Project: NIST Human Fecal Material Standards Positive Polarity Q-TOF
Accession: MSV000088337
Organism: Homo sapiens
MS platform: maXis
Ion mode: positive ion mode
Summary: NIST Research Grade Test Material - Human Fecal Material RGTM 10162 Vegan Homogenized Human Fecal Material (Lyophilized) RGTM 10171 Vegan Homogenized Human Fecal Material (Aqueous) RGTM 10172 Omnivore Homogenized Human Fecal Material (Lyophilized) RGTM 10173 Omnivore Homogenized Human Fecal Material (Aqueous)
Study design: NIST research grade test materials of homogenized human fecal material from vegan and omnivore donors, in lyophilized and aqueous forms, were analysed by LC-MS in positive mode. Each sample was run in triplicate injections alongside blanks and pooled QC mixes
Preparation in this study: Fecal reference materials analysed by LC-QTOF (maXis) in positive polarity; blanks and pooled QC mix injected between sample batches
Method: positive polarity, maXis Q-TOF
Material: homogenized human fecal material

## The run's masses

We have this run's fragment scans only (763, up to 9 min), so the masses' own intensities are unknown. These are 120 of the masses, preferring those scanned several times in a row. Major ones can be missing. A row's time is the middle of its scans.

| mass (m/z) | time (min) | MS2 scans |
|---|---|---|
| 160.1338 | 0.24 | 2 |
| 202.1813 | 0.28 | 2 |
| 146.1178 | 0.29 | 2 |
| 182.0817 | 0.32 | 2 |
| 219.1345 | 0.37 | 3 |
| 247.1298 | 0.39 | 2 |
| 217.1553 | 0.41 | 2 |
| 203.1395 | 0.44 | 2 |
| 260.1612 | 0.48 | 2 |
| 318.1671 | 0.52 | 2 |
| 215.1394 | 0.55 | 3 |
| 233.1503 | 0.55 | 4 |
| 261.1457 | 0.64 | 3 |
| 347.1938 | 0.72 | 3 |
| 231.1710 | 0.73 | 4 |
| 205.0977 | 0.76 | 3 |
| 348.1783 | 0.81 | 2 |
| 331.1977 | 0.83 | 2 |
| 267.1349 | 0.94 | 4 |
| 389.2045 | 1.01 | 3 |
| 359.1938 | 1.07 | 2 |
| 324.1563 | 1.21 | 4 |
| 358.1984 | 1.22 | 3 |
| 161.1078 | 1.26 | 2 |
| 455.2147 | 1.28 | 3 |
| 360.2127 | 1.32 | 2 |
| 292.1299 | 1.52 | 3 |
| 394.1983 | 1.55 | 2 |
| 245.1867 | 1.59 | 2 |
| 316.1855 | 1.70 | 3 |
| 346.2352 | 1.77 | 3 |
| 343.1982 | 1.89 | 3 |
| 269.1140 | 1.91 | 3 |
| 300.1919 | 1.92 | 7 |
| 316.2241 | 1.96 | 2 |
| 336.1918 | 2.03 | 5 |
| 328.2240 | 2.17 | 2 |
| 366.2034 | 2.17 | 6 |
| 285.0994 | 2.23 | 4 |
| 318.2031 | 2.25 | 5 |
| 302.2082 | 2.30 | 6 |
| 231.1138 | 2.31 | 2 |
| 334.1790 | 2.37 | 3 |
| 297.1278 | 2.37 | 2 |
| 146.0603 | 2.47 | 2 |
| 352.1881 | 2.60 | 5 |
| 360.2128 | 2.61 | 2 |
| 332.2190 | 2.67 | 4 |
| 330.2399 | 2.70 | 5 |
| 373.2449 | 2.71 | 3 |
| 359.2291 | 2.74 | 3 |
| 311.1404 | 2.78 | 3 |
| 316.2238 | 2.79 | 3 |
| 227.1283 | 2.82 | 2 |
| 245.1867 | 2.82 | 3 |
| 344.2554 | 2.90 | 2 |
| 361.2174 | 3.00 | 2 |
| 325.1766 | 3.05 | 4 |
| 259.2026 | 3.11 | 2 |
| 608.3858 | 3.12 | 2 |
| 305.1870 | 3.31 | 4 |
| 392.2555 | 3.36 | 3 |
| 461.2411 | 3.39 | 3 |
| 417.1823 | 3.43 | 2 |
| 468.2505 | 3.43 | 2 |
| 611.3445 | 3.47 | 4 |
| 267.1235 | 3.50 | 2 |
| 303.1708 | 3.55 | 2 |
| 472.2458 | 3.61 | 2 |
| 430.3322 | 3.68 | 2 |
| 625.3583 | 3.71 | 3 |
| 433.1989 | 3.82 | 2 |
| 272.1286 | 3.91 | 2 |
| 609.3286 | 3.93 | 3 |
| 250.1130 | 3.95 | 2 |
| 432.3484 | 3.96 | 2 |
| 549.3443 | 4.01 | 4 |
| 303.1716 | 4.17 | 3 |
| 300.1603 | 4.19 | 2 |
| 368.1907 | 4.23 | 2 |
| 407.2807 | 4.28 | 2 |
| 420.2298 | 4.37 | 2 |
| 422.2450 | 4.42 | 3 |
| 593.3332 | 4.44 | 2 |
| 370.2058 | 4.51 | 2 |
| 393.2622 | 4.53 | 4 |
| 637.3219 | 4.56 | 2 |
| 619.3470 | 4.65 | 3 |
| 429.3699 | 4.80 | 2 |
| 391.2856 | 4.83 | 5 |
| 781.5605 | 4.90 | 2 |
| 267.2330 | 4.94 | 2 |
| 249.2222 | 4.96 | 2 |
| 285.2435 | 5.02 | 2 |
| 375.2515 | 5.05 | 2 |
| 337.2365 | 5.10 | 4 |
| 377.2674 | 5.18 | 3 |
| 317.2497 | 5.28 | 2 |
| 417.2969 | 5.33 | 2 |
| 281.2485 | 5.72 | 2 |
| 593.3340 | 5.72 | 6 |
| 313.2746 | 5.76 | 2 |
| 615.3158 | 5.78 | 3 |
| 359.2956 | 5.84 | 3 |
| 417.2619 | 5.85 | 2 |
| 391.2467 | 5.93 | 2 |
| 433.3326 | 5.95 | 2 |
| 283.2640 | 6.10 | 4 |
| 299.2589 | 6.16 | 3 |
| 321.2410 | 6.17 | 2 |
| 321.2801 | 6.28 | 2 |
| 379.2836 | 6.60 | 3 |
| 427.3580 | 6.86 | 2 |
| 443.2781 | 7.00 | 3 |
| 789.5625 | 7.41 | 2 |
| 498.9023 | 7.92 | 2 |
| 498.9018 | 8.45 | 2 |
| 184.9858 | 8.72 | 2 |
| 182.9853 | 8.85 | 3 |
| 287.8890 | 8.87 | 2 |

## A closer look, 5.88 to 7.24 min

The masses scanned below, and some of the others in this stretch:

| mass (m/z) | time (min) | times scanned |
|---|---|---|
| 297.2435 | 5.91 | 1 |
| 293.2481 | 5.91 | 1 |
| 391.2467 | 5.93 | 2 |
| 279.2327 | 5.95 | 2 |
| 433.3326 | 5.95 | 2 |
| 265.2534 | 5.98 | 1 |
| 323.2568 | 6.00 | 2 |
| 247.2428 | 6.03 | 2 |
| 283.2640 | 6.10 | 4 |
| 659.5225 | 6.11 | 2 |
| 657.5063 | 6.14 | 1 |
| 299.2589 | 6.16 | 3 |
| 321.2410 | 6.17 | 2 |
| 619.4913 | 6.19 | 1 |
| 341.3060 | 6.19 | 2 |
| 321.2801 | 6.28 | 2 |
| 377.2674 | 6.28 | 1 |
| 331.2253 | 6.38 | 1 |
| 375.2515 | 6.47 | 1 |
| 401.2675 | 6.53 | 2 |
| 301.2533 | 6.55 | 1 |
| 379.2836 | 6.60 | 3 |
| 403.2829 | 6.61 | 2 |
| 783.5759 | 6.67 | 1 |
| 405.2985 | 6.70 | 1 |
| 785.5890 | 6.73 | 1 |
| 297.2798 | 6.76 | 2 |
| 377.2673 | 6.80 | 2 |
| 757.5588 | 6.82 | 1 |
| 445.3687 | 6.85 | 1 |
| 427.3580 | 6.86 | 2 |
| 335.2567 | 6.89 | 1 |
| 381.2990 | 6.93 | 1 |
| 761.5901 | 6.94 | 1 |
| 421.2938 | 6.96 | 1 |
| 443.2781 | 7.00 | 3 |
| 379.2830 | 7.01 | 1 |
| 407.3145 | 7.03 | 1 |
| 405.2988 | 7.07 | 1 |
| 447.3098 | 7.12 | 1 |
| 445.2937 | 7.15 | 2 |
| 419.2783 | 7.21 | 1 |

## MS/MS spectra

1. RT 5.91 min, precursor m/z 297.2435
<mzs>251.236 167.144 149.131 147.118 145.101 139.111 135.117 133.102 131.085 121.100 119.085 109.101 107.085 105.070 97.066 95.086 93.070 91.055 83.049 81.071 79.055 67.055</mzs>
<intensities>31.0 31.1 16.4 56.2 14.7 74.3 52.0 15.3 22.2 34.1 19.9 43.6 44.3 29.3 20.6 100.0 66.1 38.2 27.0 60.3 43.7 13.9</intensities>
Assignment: Likely the lipid FA 18:2;O (C18H32O3, [M+H]+).
Peak assignments: 67.055 C5H7+; 79.055 C6H7+; 81.071 C6H9+; 83.049 C5H7O+; 91.055 C7H7+; 93.070 C7H9+; 95.086 C7H11+; 97.066 C6H9O+; 105.070 C8H9+; 107.085 C8H11+ loss of C10H22O3; 109.101 C8H13+ loss of C10H20O3; 119.085 C9H11+; 131.085 C10H11+; 135.117 C10H15+ loss of C8H18O3; 139.111 C9H15O+ loss of C9H18O2; 145.101 C11H13+; 147.118 C11H15+; 167.144 C11H19O+ loss of C7H14O2

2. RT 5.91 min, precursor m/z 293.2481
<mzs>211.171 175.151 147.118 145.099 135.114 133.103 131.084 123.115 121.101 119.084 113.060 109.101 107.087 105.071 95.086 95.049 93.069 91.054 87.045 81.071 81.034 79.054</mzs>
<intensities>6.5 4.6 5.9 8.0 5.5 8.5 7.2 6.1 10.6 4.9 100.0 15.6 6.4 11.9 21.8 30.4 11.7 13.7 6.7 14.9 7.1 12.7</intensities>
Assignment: C19H33O2+; most likely C19H32O2 as [M+H]+. No structure assigned.
Peak assignments: 79.054 C6H7+; 81.034 C5H5O+; 81.071 C6H9+; 87.045 C4H7O2+; 91.054 C7H7+; 93.069 C7H9+; 95.049 C6H7O+ loss of C13H26O; 95.086 C7H11+ loss of C12H22O2; 105.071 C8H9+ loss of C11H24O2; 107.087 C8H11+ loss of C11H22O2; 109.101 C8H13+ loss of C11H20O2; 113.060 C6H9O2+ loss of C13H24; 121.101 C9H13+ loss of C10H20O2; 147.118 C11H15+ loss of C8H18O2

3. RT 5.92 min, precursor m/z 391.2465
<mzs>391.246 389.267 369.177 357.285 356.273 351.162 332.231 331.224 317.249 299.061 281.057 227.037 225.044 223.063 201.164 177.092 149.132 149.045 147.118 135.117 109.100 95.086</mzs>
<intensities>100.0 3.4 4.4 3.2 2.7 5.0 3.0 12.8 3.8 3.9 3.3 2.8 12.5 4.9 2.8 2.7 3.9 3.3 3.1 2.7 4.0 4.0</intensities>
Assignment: Tentative composition C21H36NaO5+. A better scan would help confirm this.

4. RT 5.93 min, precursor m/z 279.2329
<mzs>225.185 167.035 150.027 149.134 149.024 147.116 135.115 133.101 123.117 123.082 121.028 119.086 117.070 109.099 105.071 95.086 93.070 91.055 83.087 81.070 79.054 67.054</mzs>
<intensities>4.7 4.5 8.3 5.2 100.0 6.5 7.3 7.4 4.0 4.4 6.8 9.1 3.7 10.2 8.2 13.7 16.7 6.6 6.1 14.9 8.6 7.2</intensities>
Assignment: Comes out with scan 1, and the two masses fit one molecule, C18H32O3, as [M+H]+ there and [M+H-H2O]+ here. So this ion is probably C18H31O2+.

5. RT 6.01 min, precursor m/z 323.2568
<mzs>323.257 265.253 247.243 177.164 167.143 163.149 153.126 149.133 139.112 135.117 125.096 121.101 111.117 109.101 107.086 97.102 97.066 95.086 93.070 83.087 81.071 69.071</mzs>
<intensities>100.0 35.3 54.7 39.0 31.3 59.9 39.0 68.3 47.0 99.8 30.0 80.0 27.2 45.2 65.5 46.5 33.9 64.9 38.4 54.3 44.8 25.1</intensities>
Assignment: Tentative composition C18H36NaO3+.
Candidates for C18H36O3 [M+Na]+, with the chance of each: 18-hydroxyoctadecanoic acid, O=C(O)CCCCCCCCCCCCCCCCCO: 0.24; 10(S)-Hydroxyoctadecanoic acid, CCCCCCCCC(O)CCCCCCCCC(=O)O: 0.11; 9-hydroxy-octadecanoate, CCCCCCCCCC(O)CCCCCCCC(=O)O: 0.04; 11-Hydroxystearic acid, CCCCCCCC(O)CCCCCCCCCC(=O)O: 0.04; none of these: 0.57
Peak assignments: 69.071 C5H9+; 81.071 C6H9+; 83.087 C6H11+; 93.070 C7H9+; 95.086 C7H11+; 97.066 C6H9O+; 97.102 C7H13+; 107.086 C8H11+; 109.101 C8H13+; 111.117 C8H15+; 121.101 C9H13+; 125.096 C8H13O+; 135.117 C10H15+; 139.112 C9H15O+; 149.133 C11H17+; 163.149 C12H19+; 167.143 C11H19O+; 177.164 C13H21+; 247.243 C18H31+; 265.253 C18H33O+; 323.257 C18H36NaO3+ (precursor)

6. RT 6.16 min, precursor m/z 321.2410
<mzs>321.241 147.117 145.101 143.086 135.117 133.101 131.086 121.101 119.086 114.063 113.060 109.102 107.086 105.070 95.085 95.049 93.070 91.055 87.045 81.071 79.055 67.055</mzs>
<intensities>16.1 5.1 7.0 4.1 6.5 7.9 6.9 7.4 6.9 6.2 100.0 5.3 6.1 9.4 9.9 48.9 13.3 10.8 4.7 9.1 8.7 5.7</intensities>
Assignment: [M+Na]+ of C18H34O3; best candidate, uncertain: 10-Oxooctadecanoic acid, CCCCCCCCC(=O)CCCCCCCCC(=O)O. Likely class: Fatty Acyls. This ion alone may not settle the call.
Peak assignments: 67.055 C5H7+; 79.055 C6H7+; 81.071 C6H9+; 87.045 C4H7O2+; 91.055 C7H7+; 93.070 C7H9+; 95.049 C6H7O+; 95.085 C7H11+; 105.070 C8H9+; 107.086 C8H11+; 109.102 C8H13+; 113.060 C6H9O2+; 119.086 C9H11+; 121.101 C9H13+; 131.086 C10H11+; 133.101 C10H13+; 135.117 C10H15+; 145.101 C11H13+; 147.117 C11H15+; 321.241 C18H34NaO3+ (precursor)

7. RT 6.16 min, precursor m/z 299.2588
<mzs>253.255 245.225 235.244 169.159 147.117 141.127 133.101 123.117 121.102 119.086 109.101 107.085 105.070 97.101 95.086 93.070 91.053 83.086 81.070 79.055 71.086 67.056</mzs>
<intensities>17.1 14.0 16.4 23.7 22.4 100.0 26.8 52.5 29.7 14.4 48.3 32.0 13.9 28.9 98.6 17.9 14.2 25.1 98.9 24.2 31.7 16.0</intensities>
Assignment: Elutes with scan 6, and together they fit one molecule, C18H34O3, as [M+Na]+ there and [M+H]+ here. [M+H]+ of C18H34O3; best candidate, uncertain: 10-Oxooctadecanoic acid, CCCCCCCCC(=O)CCCCCCCCC(=O)O.
Candidates for C18H34O3 [M+H]+, with the chance of each: 10-Oxooctadecanoic acid, CCCCCCCCC(=O)CCCCCCCCC(=O)O: 0.65; none of these: 0.35
Peak assignments: 71.086 C5H11+; 81.070 C6H9+; 83.086 C6H11+; 93.070 C7H9+; 95.086 C7H11+; 97.101 C7H13+; 105.070 C8H9+; 107.085 C8H11+; 109.101 C8H13+ loss of C10H22O3; 119.086 C9H11+; 121.102 C9H13+; 123.117 C9H15+ loss of C9H20O3; 133.101 C10H13+; 141.127 C9H17O+ loss of C9H18O2; 147.117 C11H15+; 169.159 C11H21O+ loss of C7H14O2

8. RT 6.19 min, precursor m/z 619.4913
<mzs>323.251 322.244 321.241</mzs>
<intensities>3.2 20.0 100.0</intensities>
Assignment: Elutes with scan 6, and together they fit one molecule, C18H34O3, as [M+Na]+ there and [2M+Na]+ here. That would make the ion C36H68NaO6+.
Peak assignments: 321.241 C18H34NaO3+

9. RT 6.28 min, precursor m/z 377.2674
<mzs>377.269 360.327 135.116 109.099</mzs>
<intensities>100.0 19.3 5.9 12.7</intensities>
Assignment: Tentative composition C21H38NaO4+.

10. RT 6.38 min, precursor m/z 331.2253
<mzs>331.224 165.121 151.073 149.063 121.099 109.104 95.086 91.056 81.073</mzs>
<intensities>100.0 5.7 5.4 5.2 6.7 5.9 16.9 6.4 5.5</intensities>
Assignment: Tentative composition C19H32NaO3+.
Candidates for C19H32O3 [M+Na]+, with the chance of each: Isoobtusilactone A, C=C1OC(=O)C(=CCCCCCCCCCCCCC)C1O: 0.12; Chaetomellic Acid A Anhydride, CCCCCCCCCCCCCCC1=C(C)C(=O)OC1=O: 0.06; none of these: 0.82
Peak assignments: 95.086 C7H11+; 151.073 C7H12NaO2+ loss of C12H20O; 331.224 C19H32NaO3+ (precursor)

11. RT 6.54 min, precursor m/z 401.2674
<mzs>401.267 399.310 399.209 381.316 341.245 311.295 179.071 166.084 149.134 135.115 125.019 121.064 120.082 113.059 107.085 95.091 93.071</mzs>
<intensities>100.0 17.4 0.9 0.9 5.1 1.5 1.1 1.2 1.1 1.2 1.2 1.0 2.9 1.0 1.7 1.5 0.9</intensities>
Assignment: Neutral losses: C2H4O2 to 341.245. By mass alone: 107.085 C8H11+.

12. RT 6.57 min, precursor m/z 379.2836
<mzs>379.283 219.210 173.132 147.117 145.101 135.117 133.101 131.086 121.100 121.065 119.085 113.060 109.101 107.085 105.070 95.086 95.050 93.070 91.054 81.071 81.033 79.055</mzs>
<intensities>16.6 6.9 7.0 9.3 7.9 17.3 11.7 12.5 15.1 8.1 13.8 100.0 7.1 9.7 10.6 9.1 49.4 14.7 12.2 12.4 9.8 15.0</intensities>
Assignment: C23H39O4+; most likely C23H38O4 as [M+H]+. No structure assigned.
Candidates for C23H38O4 [M+H]+, with the chance of each: Persenone A, CCCCCC=CCC=CCCCCCC=CC(=O)CC(O)COC(C)=O: 0.49; none of these: 0.51
Peak assignments: 79.055 C6H7+; 81.033 C5H5O+; 91.054 C7H7+; 93.070 C7H9+; 95.050 C6H7O+; 95.086 C7H11+; 105.070 C8H9+; 107.085 C8H11+; 109.101 C8H13+; 113.060 C6H9O2+; 119.085 C9H11+; 121.065 C8H9O+; 131.086 C10H11+; 133.101 C10H13+; 135.117 C10H15+; 145.101 C11H13+; 147.117 C11H15+; 173.132 C13H17+; 219.210 C16H27+ loss of C7H12O4; 379.283 C23H39O4+ (precursor)

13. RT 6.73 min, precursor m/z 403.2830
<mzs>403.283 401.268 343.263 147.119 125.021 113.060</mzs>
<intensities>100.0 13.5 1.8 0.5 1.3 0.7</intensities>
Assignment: C23H40NaO4+; most likely C23H40O4 as [M+Na]+. No structure assigned.

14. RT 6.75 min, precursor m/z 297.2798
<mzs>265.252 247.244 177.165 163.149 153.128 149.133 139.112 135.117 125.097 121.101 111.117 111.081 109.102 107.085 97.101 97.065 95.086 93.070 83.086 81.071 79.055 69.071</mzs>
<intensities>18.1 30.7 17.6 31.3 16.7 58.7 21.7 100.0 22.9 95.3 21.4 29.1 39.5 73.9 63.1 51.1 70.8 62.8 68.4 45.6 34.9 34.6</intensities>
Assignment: C19H37O2+; most likely C19H36O2 as [M+H]+. No structure assigned.
Peak assignments: 79.055 C6H7+; 81.071 C6H9+; 83.086 C6H11+; 93.070 C7H9+; 95.086 C7H11+; 97.065 C6H9O+; 97.101 C7H13+; 107.085 C8H11+; 109.102 C8H13+ loss of C11H24O2; 111.081 C7H11O+ loss of C12H26O; 111.117 C8H15+ loss of C11H22O2; 121.101 C9H13+; 125.097 C8H13O+ loss of C11H24O; 135.117 C10H15+; 139.112 C9H15O+ loss of C10H22O; 149.133 C11H17+; 153.128 C10H17O+ loss of C9H20O; 163.149 C12H19+; 265.252 C18H33O+ loss of CH4O

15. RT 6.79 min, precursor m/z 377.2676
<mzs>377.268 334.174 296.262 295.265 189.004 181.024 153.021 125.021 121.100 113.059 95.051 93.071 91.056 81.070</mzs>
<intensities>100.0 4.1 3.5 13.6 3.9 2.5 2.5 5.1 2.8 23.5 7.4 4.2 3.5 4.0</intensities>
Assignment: C21H38NaO4+; most likely C21H38O4 as [M+Na]+. No structure assigned. A better scan would help confirm this.
Candidates for C21H38O4 [M+Na]+, with the chance of each: Persenone B, CCCCCCCCCCCCCC=CC(=O)CC(O)COC(C)=O: 0.39; none of these: 0.61
Peak assignments: 81.070 C6H9+; 113.059 C6H9O2+; 125.021 C4H6NaO3+; 295.265 C19H35O2+ loss of C2H3NaO2; 377.268 C21H38NaO4+ (precursor)

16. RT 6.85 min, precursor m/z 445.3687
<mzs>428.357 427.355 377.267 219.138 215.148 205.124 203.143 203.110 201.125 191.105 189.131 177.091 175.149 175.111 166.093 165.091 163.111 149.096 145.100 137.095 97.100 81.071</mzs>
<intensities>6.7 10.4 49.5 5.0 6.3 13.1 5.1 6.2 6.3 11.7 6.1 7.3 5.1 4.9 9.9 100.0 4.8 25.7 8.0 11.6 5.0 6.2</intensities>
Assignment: C29H49O3+; most likely C29H48O3 as [M+H]+. No structure assigned. A better scan would help confirm this.
Peak assignments: 81.071 C6H9+; 137.095 C9H13O+; 149.096 C10H13O+; 163.111 C11H15O+; 165.091 C10H13O2+; 175.149 C13H19+; 177.091 C11H13O2+; 203.143 C14H19O+; 219.138 C14H19O2+

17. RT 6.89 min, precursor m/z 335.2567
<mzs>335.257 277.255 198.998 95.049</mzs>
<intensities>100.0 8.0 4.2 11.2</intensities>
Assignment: The ion is C19H36NaO3+. This ion alone may not settle the call.

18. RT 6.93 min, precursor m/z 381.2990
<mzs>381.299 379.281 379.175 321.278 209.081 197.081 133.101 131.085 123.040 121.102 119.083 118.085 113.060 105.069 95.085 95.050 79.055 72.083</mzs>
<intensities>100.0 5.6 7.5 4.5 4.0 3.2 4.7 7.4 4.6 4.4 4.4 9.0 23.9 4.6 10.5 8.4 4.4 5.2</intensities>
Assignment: Neutral losses: C2H4O2 to 321.278. By mass alone: 133.101 C10H13+, 131.085 C10H11+, 121.102 C9H13+, 113.060 C6H9O2+, 95.050 C6H7O+, 79.055 C6H7+.

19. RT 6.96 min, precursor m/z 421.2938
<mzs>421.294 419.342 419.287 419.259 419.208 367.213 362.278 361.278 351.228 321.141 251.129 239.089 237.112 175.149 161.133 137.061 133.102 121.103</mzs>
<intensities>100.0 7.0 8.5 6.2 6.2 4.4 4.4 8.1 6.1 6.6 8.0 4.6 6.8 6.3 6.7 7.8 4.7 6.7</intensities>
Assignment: Tentative composition C25H41O5+. This ion alone may not settle the call.

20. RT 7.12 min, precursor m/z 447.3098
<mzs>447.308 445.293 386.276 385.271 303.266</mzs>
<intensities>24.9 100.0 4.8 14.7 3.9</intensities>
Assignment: Tentative formulas, best first: C25H44NaO5+, score 0.09.

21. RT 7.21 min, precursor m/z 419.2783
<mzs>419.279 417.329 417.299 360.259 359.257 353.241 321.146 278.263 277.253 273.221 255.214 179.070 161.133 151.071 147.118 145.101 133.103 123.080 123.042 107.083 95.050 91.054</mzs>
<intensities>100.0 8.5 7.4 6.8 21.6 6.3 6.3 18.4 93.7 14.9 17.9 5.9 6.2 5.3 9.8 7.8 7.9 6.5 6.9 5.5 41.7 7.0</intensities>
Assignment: Neutral losses: C2H4O2 to 359.257, C6H10O4 to 273.221. By mass alone: 161.133 C12H17+, 147.118 C11H15+, 145.101 C11H13+, 123.080 C8H11O+, 95.050 C6H7O+, 91.054 C7H7+.

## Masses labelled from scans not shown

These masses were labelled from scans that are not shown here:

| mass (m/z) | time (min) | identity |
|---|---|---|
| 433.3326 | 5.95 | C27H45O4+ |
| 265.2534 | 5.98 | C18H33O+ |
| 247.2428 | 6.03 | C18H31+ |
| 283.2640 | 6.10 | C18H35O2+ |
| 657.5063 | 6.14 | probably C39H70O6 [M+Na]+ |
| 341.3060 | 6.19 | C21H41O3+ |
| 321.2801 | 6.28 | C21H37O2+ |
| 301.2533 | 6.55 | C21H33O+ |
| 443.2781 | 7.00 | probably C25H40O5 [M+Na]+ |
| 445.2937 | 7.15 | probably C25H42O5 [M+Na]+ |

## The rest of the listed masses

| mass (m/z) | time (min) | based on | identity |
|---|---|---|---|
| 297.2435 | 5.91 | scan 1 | likely FA 18:2;O, C18H32O3 [M+H]+ |
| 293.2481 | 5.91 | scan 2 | probably C19H32O2 [M+H]+ |
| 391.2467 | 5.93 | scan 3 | tentatively C21H36NaO5+ |
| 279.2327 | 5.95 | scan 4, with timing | probably [M+H-H2O]+ of the molecule that gives 297.2435 (likely FA 18:2;O) |
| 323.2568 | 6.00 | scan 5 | tentatively C18H36NaO3+ |
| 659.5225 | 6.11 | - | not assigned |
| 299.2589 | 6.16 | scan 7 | tentatively 10-Oxooctadecanoic acid, C18H34O3 [M+H]+ |
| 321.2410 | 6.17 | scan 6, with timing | probably [M+Na]+ of the molecule that gives 299.2589 (tentatively 10-Oxooctadecanoic acid) |
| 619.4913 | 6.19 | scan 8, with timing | probably [2M+Na]+ of the molecule that gives 299.2589 (tentatively 10-Oxooctadecanoic acid) |
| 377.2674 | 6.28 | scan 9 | tentatively C21H38NaO4+ |
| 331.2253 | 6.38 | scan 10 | tentatively C19H32NaO3+ |
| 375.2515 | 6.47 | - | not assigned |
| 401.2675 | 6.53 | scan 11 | not assigned |
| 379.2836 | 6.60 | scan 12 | probably C23H38O4 [M+H]+ |
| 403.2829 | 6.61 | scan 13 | probably C23H40O4 [M+Na]+ |
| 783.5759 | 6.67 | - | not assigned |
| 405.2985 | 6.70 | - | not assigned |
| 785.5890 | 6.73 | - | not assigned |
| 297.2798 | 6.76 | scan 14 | probably C19H36O2 [M+H]+ |
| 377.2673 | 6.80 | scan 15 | probably C21H38O4 [M+Na]+ |
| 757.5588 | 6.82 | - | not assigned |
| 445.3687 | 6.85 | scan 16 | probably C29H48O3 [M+H]+ |
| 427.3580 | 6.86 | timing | probably [M+H-H2O]+ of the molecule that gives 445.3687 (C29H48O3) |
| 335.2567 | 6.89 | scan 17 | probably C19H36NaO3+ |
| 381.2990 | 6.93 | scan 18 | not assigned |
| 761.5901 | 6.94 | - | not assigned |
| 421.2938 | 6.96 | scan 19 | tentatively C25H41O5+ |
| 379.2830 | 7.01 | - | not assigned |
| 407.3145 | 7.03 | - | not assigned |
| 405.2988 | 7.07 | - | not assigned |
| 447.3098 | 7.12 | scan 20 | not assigned |
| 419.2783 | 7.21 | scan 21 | not assigned |

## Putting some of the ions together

- At 5.91 min, 2 masses probably come from one molecule, likely FA 18:2;O (C18H32O3): 297.2435 [M+H]+ and 279.2327 [M+H-H2O]+.
- At 6.16 min, 3 masses probably come from one molecule, tentatively 10-Oxooctadecanoic acid (C18H34O3): 299.2589 [M+H]+, 321.2410 [M+Na]+ and 619.4913 [2M+Na]+.
- At 6.85 min, 2 masses probably come from one molecule, C29H48O3: 445.3687 [M+H]+ and 427.3580 [M+H-H2O]+.